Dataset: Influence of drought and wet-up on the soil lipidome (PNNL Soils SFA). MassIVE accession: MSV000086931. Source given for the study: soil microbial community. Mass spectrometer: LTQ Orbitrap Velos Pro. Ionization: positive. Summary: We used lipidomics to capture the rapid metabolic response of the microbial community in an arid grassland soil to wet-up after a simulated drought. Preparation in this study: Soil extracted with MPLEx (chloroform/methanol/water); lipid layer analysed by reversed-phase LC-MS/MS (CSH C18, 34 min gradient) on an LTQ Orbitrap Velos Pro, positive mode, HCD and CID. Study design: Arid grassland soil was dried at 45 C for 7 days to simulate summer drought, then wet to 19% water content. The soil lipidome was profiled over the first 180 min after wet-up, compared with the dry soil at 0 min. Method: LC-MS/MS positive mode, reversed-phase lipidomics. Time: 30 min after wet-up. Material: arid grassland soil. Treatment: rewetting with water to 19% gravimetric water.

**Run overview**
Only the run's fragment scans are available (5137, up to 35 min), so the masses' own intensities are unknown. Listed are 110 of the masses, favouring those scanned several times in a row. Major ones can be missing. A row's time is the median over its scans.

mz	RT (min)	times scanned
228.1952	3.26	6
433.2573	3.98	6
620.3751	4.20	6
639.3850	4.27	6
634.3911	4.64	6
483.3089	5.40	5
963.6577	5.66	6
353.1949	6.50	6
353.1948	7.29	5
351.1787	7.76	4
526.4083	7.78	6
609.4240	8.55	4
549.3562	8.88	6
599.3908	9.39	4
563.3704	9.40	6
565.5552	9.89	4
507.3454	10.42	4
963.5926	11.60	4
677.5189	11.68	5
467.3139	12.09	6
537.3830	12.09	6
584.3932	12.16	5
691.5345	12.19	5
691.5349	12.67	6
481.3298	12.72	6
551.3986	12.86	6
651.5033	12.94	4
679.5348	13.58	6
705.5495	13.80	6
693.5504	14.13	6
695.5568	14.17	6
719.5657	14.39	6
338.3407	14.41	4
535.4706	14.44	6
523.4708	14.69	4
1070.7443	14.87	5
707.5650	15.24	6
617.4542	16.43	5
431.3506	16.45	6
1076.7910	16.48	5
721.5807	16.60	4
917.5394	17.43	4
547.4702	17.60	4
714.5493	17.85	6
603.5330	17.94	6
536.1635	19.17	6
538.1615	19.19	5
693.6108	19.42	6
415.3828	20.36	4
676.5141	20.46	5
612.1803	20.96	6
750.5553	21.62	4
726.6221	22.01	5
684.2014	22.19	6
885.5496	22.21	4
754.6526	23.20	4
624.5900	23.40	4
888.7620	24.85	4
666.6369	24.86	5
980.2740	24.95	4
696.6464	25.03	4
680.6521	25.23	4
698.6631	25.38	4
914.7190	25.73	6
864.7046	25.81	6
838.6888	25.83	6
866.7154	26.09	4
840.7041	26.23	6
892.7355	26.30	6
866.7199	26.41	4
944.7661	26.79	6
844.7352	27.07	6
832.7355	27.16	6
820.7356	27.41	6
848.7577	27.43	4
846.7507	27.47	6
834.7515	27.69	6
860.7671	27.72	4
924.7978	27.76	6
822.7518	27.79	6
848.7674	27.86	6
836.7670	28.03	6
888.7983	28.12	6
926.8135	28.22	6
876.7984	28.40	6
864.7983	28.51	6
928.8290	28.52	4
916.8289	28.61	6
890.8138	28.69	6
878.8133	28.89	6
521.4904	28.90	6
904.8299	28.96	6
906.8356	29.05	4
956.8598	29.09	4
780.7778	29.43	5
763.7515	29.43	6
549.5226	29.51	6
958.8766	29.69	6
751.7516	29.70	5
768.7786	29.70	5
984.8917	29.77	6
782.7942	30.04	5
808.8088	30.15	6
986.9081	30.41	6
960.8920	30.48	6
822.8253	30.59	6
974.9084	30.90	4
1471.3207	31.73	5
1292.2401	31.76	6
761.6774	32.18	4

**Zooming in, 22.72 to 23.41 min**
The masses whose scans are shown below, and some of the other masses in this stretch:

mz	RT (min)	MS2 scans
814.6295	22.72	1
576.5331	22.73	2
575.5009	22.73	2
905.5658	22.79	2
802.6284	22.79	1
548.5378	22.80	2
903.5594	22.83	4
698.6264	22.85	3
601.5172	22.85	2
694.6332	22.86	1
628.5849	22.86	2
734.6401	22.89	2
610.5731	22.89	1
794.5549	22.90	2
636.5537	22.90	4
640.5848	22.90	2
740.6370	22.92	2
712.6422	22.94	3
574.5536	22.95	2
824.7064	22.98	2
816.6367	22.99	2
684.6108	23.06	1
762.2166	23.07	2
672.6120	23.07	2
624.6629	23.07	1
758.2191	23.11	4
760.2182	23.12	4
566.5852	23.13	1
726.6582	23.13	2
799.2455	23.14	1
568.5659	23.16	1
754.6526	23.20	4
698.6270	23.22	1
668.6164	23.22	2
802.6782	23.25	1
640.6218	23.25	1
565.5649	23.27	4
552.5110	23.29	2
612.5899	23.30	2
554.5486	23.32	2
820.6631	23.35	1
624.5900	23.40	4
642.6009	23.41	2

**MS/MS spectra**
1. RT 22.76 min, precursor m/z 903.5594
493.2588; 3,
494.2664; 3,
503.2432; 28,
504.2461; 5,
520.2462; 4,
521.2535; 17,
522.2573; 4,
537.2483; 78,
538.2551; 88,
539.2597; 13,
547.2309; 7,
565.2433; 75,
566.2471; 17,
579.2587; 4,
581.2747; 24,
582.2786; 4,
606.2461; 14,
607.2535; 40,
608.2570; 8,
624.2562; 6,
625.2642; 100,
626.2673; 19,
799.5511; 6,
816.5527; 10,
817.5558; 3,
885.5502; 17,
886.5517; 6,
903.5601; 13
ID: [M+H]+ of C55H74N4O7; a weak lead is C=Cc1c(C)c2cc3nc(c4c5nc(cc6[nH]c(cc1[nH]2)c(C)c6CC)C(C)=C5C(=O)OC4(O)C(=O)OC)C(CCC(=O)OCC=C(C)CCCC(C)CCCC(C)CCCC(C)C)C3C or something close to it. Estimated probability 0.62. Class: Tetrapyrroles and derivatives.
Annotated peaks:
  903.5601 precursor
  885.5502 C55H73N4O6+
  625.2642 C35H37N4O7+
  607.2535 C35H35N4O6+
  606.2461 C37H36NO7+
  581.2747 C34H37N4O5+
  565.2433 C33H33N4O5+
  547.2309 C33H31N4O4+
  537.2483 C32H33N4O4+

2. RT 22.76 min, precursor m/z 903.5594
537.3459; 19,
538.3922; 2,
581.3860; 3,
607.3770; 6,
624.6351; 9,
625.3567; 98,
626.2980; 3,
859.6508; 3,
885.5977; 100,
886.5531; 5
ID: Ion formula probably C55H75N4O7+. This scan alone may not settle the call. Estimated probability 0.73.
Annotated peaks:
  625.3567 C34H49N4O7+
  537.3459 C36H45N2O2+

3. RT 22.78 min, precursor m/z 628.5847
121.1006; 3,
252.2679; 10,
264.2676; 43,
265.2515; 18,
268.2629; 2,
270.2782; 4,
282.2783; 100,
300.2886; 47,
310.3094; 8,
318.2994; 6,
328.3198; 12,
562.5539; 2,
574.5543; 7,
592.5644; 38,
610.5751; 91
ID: Likely formula C38H77NO5 ([M+H]+, ion C38H78NO5+). Estimated probability 0.99.
Annotated peaks:
  610.5751 C38H76NO4+
  592.5644 C38H74NO3+
  574.5543 C38H72NO2+
  328.3198 C20H42NO2+
  318.2994 C18H40NO3+
  310.3094 C20H40NO+
  300.2886 C18H38NO2+
  282.2783 C18H36NO+
  265.2515 C18H33O+
  264.2676 C18H34N+
  252.2679 C17H34N+

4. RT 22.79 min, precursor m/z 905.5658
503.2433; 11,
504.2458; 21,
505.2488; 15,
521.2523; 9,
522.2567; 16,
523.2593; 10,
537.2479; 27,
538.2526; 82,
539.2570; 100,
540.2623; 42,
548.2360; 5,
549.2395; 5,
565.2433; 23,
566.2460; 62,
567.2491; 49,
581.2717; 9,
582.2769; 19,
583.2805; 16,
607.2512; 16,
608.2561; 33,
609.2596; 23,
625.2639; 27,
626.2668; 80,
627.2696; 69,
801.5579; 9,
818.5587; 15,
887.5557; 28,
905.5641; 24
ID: [M+H]+ of C55H74N4O7; a weak lead is C=Cc1c(C)c2cc3nc(c4c5nc(cc6[nH]c(cc1[nH]2)c(C)c6CC)C(C)=C5C(=O)OC4(O)C(=O)OC)C(CCC(=O)OCC=C(C)CCCC(C)CCCC(C)CCCC(C)C)C3C or something close to it. What was isolated is the M+2 isotope of that ion. Estimated probability 0.56.

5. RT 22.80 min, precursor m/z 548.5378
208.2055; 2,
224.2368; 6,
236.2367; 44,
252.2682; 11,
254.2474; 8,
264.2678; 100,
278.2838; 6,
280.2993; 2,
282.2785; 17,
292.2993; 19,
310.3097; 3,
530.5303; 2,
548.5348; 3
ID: Cer 36:1;O2, C36H71NO3, [M+H-H2O]+; ceramide by its class-specific fragments. Only the total of carbons and double bonds is known.
Annotated peaks:
  548.5348 precursor
  292.2993 C20H38N+
  282.2785 C18H36NO+
  278.2838 C19H36N+
  264.2678 C18H34N+
  254.2474 C16H32NO+
  252.2682 C17H34N+
  236.2367 C16H30N+
  224.2368 C15H30N+

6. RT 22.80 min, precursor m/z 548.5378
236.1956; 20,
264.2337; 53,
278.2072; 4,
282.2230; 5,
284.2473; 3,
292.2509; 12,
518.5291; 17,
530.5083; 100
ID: Ion formula C36H70NO2+; adduct and structure open. This scan alone may not settle the call.

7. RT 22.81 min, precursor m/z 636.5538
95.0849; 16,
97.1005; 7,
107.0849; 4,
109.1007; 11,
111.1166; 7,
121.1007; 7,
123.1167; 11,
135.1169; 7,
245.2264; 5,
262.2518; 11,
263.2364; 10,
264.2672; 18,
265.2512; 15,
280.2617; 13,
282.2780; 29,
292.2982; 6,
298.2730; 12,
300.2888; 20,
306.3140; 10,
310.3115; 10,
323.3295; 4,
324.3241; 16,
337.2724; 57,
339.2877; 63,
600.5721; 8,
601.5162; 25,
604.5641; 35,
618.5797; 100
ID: Ion formula C39H74NO5+; adduct and structure open. Estimated probability 0.99. Class: Glycerolipids.
Annotated peaks:
  601.5162 C39H69O4+
  339.2877 C21H39O3+
  337.2724 C21H37O3+
  324.3241 C21H42NO+
  323.3295 C22H43O+
  306.3140 C21H40N+
  300.2888 C18H38NO2+
  298.2730 C18H36NO2+
  292.2982 C20H38N+
  282.2780 C18H36NO+
  280.2617 C18H34NO+
  265.2512 C18H33O+
  264.2672 C18H34N+
  263.2364 C18H31O+
  262.2518 C18H32N+
  245.2264 C18H29+
  135.1169 C10H15+
  123.1167 C9H15+
  121.1007 C9H13+
  111.1166 C8H15+
  109.1007 C8H13+
  107.0849 C8H11+
  97.1005 C7H13+
  95.0849 C7H11+

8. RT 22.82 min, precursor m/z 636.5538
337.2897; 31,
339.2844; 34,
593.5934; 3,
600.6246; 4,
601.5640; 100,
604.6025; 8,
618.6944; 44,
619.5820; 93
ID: Ion formula probably C39H74NO5+. Some main peaks are unassigned, so the spectrum may be mixed.

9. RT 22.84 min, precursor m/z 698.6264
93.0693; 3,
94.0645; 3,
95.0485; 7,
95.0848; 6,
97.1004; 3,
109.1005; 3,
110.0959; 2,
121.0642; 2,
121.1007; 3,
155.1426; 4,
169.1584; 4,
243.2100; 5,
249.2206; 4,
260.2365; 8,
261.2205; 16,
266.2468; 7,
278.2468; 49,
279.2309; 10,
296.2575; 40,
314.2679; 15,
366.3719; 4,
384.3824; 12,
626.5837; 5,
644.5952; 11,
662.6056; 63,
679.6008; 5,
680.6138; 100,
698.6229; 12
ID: Likely formula C42H83NO6 ([M+H]+, ion C42H84NO6+). Estimated probability 0.99.
Annotated peaks:
  698.6229 precursor
  680.6138 C42H82NO5+
  662.6056 C42H80NO4+
  644.5952 C42H78NO3+
  626.5837 C42H76NO2+
  384.3824 C24H50NO2+
  314.2679 C18H36NO3+
  296.2575 C18H34NO2+
  279.2309 C18H31O2+
  278.2468 C18H32NO+
  266.2468 C17H32NO+
  261.2205 C18H29O+
  260.2365 C18H30N+
  249.2206 C17H29O+
  243.2100 C18H27+
  169.1584 C11H21O+
  95.0848 C7H11+
  95.0485 C6H7O+

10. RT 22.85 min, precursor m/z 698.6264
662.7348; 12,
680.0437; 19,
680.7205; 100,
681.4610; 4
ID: Ion formula C42H84NO6+; adduct and structure open. This scan alone may not settle the call. Some main peaks are unassigned, so the spectrum may be mixed.

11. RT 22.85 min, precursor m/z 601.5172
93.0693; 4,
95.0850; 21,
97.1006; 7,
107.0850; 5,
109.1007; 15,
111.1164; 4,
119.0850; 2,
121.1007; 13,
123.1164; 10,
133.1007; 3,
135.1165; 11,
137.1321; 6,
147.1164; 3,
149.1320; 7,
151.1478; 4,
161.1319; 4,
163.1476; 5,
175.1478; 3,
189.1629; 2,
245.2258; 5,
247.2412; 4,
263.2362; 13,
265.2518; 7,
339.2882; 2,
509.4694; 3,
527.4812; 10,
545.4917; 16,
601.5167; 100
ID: Ion formula probably C39H69O4+. Estimated probability 0.85.
Annotated peaks:
  601.5167 precursor
  545.4917 C36H65O3+
  527.4812 C36H63O2+
  509.4694 C36H61O+
  339.2882 C21H39O3+
  265.2518 C18H33O+
  263.2362 C18H31O+
  247.2412 C18H31+
  245.2258 C18H29+
  189.1629 C14H21+
  175.1478 C13H19+
  163.1476 C12H19+
  161.1319 C12H17+
  151.1478 C11H19+
  149.1320 C11H17+
  147.1164 C11H15+
  137.1321 C10H17+
  135.1165 C10H15+
  133.1007 C10H13+
  123.1164 C9H15+
  121.1007 C9H13+
  119.0850 C9H11+
  111.1164 C8H15+
  109.1007 C8H13+
  107.0850 C8H11+
  97.1006 C7H13+
  95.0850 C7H11+
  93.0693 C7H9+

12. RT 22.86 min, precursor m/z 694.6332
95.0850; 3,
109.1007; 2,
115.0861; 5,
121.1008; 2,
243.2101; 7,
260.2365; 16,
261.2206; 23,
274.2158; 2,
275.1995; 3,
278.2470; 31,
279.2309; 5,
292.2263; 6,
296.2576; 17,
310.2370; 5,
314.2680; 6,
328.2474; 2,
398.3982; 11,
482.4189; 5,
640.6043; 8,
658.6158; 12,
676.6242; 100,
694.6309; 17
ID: Ion formula probably C43H84NO5+. Estimated probability 0.70.
Annotated peaks:
  694.6309 precursor
  676.6242 C43H82NO4+
  482.4189 C29H56NO4+
  398.3982 C25H52NO2+
  314.2680 C18H36NO3+
  310.2370 C18H32NO3+
  296.2576 C18H34NO2+
  292.2263 C18H30NO2+
  279.2309 C18H31O2+
  278.2470 C18H32NO+
  261.2206 C18H29O+
  260.2365 C18H30N+
  243.2101 C18H27+

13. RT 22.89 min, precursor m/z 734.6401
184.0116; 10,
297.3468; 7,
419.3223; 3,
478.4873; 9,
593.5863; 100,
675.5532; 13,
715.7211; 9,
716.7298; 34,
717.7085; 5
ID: Ion formula probably C42H89NO6P+. This scan alone may not settle the call. Estimated probability 0.78.
Annotated peaks:
  593.5863 C39H77O3+

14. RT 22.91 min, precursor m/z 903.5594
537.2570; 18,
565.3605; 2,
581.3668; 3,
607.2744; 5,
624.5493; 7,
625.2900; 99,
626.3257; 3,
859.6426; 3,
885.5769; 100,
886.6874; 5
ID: Ion formula probably C55H75N4O7+. This scan alone may not settle the call. Estimated probability 0.73.
Annotated peaks:
  625.2900 C37H41N2O7+
  624.5493 C45H70N+
  537.2570 C30H37N2O7+

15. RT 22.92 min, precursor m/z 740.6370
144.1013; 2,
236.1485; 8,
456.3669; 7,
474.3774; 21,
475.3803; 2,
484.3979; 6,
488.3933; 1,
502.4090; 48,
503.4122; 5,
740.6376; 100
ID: DGTS or DGTA betaine lipid; DGTS 34:0; C44H85NO7; [M+H]+. Only the total of carbons and double bonds is known.
Annotated peaks:
  740.6376 precursor
  502.4090 C28H56NO6+
  484.3979 C28H54NO5+
  474.3774 C26H52NO6+
  456.3669 C26H50NO5+
  236.1485 C10H22NO5+

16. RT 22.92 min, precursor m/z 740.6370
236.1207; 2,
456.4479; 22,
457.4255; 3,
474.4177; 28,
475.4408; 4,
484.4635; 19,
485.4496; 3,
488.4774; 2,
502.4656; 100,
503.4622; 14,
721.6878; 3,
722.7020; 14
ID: Ion formula C44H86NO7+; adduct and structure open. This scan alone may not settle the call.

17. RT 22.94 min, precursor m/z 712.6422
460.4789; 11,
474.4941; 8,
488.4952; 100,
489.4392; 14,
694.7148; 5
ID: Tentative formulas, best first: C43H86NO6+, score 0.39.

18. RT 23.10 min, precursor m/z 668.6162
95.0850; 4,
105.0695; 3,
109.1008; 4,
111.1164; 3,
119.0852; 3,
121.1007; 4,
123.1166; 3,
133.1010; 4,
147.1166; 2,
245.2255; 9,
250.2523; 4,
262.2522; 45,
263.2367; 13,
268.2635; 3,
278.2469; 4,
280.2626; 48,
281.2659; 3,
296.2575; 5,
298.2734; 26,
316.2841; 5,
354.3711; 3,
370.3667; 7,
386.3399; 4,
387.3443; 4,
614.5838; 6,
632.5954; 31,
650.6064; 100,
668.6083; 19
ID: Likely formula C41H81NO5 ([M+H]+, ion C41H82NO5+). Estimated probability 0.99.
Annotated peaks:
  650.6064 C41H80NO4+
  632.5954 C41H78NO3+
  614.5838 C41H76NO2+
  387.3443 C23H47O4+
  370.3667 C23H48NO2+
  316.2841 C18H38NO3+
  298.2734 C18H36NO2+
  296.2575 C18H34NO2+
  280.2626 C18H34NO+
  278.2469 C18H32NO+
  263.2367 C18H31O+
  262.2522 C18H32N+
  245.2255 C18H29+
  133.1010 C10H13+
  95.0850 C7H11+

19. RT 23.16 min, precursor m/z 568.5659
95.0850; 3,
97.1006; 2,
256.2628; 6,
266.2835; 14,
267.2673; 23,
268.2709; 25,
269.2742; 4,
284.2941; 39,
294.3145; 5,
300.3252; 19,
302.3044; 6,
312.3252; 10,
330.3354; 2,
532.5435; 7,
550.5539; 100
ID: C36H73NO3, [M+H]+: Cer 36:0;O2 or an isomer (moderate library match). (ceramide).
Annotated peaks:
  550.5539 C36H72NO2+
  532.5435 C36H70NO+
  330.3354 C20H44NO2+
  312.3252 C20H42NO+
  302.3044 C18H40NO2+
  294.3145 C20H40N+
  284.2941 C18H38NO+
  266.2835 C18H36N+
  256.2628 C16H34NO+
  97.1006 C7H13+
  95.0850 C7H11+

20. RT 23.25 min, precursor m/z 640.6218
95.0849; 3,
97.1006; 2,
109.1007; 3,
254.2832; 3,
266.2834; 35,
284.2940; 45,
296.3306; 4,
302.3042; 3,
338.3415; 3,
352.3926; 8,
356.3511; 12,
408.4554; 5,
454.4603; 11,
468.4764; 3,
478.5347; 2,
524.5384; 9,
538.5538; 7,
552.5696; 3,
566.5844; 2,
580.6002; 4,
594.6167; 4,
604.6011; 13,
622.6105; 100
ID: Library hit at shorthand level: Cer 40:0;O3 | C40H81NO4 | [M+H]+. Sum composition; the individual chains are not resolved. Compound class: ceramide.
Annotated peaks:
  622.6105 C40H80NO3+
  604.6011 C40H78NO2+
  356.3511 C22H46NO2+
  338.3415 C22H44NO+
  302.3042 C18H40NO2+
  284.2940 C18H38NO+
  266.2834 C18H36N+
  254.2832 C17H36N+
  109.1007 C8H13+
  97.1006 C7H13+
  95.0849 C7H11+

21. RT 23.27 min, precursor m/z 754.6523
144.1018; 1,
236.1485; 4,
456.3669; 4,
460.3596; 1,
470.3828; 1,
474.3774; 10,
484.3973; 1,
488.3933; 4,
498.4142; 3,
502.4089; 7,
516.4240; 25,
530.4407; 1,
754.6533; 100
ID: DGTS or DGTA betaine lipid; DGTS 35:0; C45H87NO7; [M+H]+.
Annotated peaks:
  754.6533 precursor
  516.4240 C29H58NO6+
  502.4089 C28H56NO6+
  498.4142 C29H56NO5+
  488.3933 C27H54NO6+
  484.3973 C28H54NO5+
  474.3774 C26H52NO6+
  470.3828 C27H52NO5+
  456.3669 C26H50NO5+
  236.1485 C10H22NO5+

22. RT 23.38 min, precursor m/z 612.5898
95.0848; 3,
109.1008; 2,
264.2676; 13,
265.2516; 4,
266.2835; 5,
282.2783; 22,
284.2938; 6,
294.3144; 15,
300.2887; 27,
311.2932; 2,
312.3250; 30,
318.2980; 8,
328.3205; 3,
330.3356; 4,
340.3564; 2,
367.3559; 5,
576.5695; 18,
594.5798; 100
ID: Likely formula C38H77NO4 ([M+H]+, ion C38H78NO4+). Estimated probability 0.99. Class: Sphingolipids.
Annotated peaks:
  594.5798 C38H76NO3+
  576.5695 C38H74NO2+
  367.3559 C24H47O2+
  330.3356 C20H44NO2+
  318.2980 C18H40NO3+
  312.3250 C20H42NO+
  300.2887 C18H38NO2+
  294.3144 C20H40N+
  284.2938 C18H38NO+
  282.2783 C18H36NO+
  266.2835 C18H36N+
  265.2516 C18H33O+
  264.2676 C18H34N+

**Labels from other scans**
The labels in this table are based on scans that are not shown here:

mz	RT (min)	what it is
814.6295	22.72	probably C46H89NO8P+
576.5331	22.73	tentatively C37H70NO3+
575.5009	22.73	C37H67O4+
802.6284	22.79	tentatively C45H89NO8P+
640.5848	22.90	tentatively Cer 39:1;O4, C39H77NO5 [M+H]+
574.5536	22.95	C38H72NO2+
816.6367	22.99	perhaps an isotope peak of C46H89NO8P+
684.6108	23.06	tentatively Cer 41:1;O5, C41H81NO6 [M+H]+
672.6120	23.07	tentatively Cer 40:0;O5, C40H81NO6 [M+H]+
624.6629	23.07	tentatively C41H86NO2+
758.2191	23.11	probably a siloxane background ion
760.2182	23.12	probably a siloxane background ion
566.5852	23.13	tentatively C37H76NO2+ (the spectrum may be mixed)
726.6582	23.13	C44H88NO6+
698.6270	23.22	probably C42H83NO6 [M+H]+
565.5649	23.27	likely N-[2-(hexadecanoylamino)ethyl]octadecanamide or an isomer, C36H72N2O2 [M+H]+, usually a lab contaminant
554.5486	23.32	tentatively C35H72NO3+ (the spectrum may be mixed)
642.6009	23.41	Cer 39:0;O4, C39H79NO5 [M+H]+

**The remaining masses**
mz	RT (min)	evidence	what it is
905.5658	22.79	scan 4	perhaps an isotope peak of C55H75N4O7+
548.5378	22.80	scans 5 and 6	Cer 36:1;O2, C36H71NO3 [M+H-H2O]+
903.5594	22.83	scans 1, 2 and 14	tentatively C=Cc1c(C)c2cc3nc(c4c5nc(cc6[nH]c(cc1[nH]2)c(C)c6CC)C(C)=C5C(=O)OC4(O)C(=O)OC)C(CCC(=O)OCC=C(C)CCCC(C)CCCC(C)CCCC(C)C)C3C or an isomer, C55H74N4O7 [M+H]+
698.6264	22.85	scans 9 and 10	probably C42H83NO6 [M+H]+
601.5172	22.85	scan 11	tentatively C39H69O4+
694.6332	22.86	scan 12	tentatively C43H84NO5+
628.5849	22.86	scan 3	probably C38H77NO5 [M+H]+
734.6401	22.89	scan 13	tentatively C42H89NO6P+
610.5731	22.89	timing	probably [M+H-H2O]+ of the molecule that gives 628.5849 (C38H77NO5)
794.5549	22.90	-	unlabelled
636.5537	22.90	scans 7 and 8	C39H74NO5+
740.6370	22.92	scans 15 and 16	DGTS 34:0, C44H85NO7 [M+H]+
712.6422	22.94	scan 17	unlabelled
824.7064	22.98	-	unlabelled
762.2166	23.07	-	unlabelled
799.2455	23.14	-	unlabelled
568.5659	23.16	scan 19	tentatively Cer 36:0;O2 or an isomer, C36H73NO3 [M+H]+
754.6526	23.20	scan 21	DGTS 35:0, C45H87NO7 [M+H]+
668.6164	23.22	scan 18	probably C41H81NO5 [M+H]+
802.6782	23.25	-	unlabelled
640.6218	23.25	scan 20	putatively Cer 40:0;O3, C40H81NO4 [M+H]+
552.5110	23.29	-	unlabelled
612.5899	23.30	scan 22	probably C38H77NO4 [M+H]+
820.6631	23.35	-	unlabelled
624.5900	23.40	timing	probably [M+H-H2O]+ of the molecule that gives 642.6009 (Cer 39:0;O4)

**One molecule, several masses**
- At 22.86 min, 2 masses probably come from one molecule, C38H77NO5: 628.5849 [M+H]+ and 610.5731 [M+H-H2O]+.
- At 23.41 min, 2 masses probably come from one molecule, Cer 39:0;O4 (C39H79NO5): 642.6009 [M+H]+ and 624.5900 [M+H-H2O]+.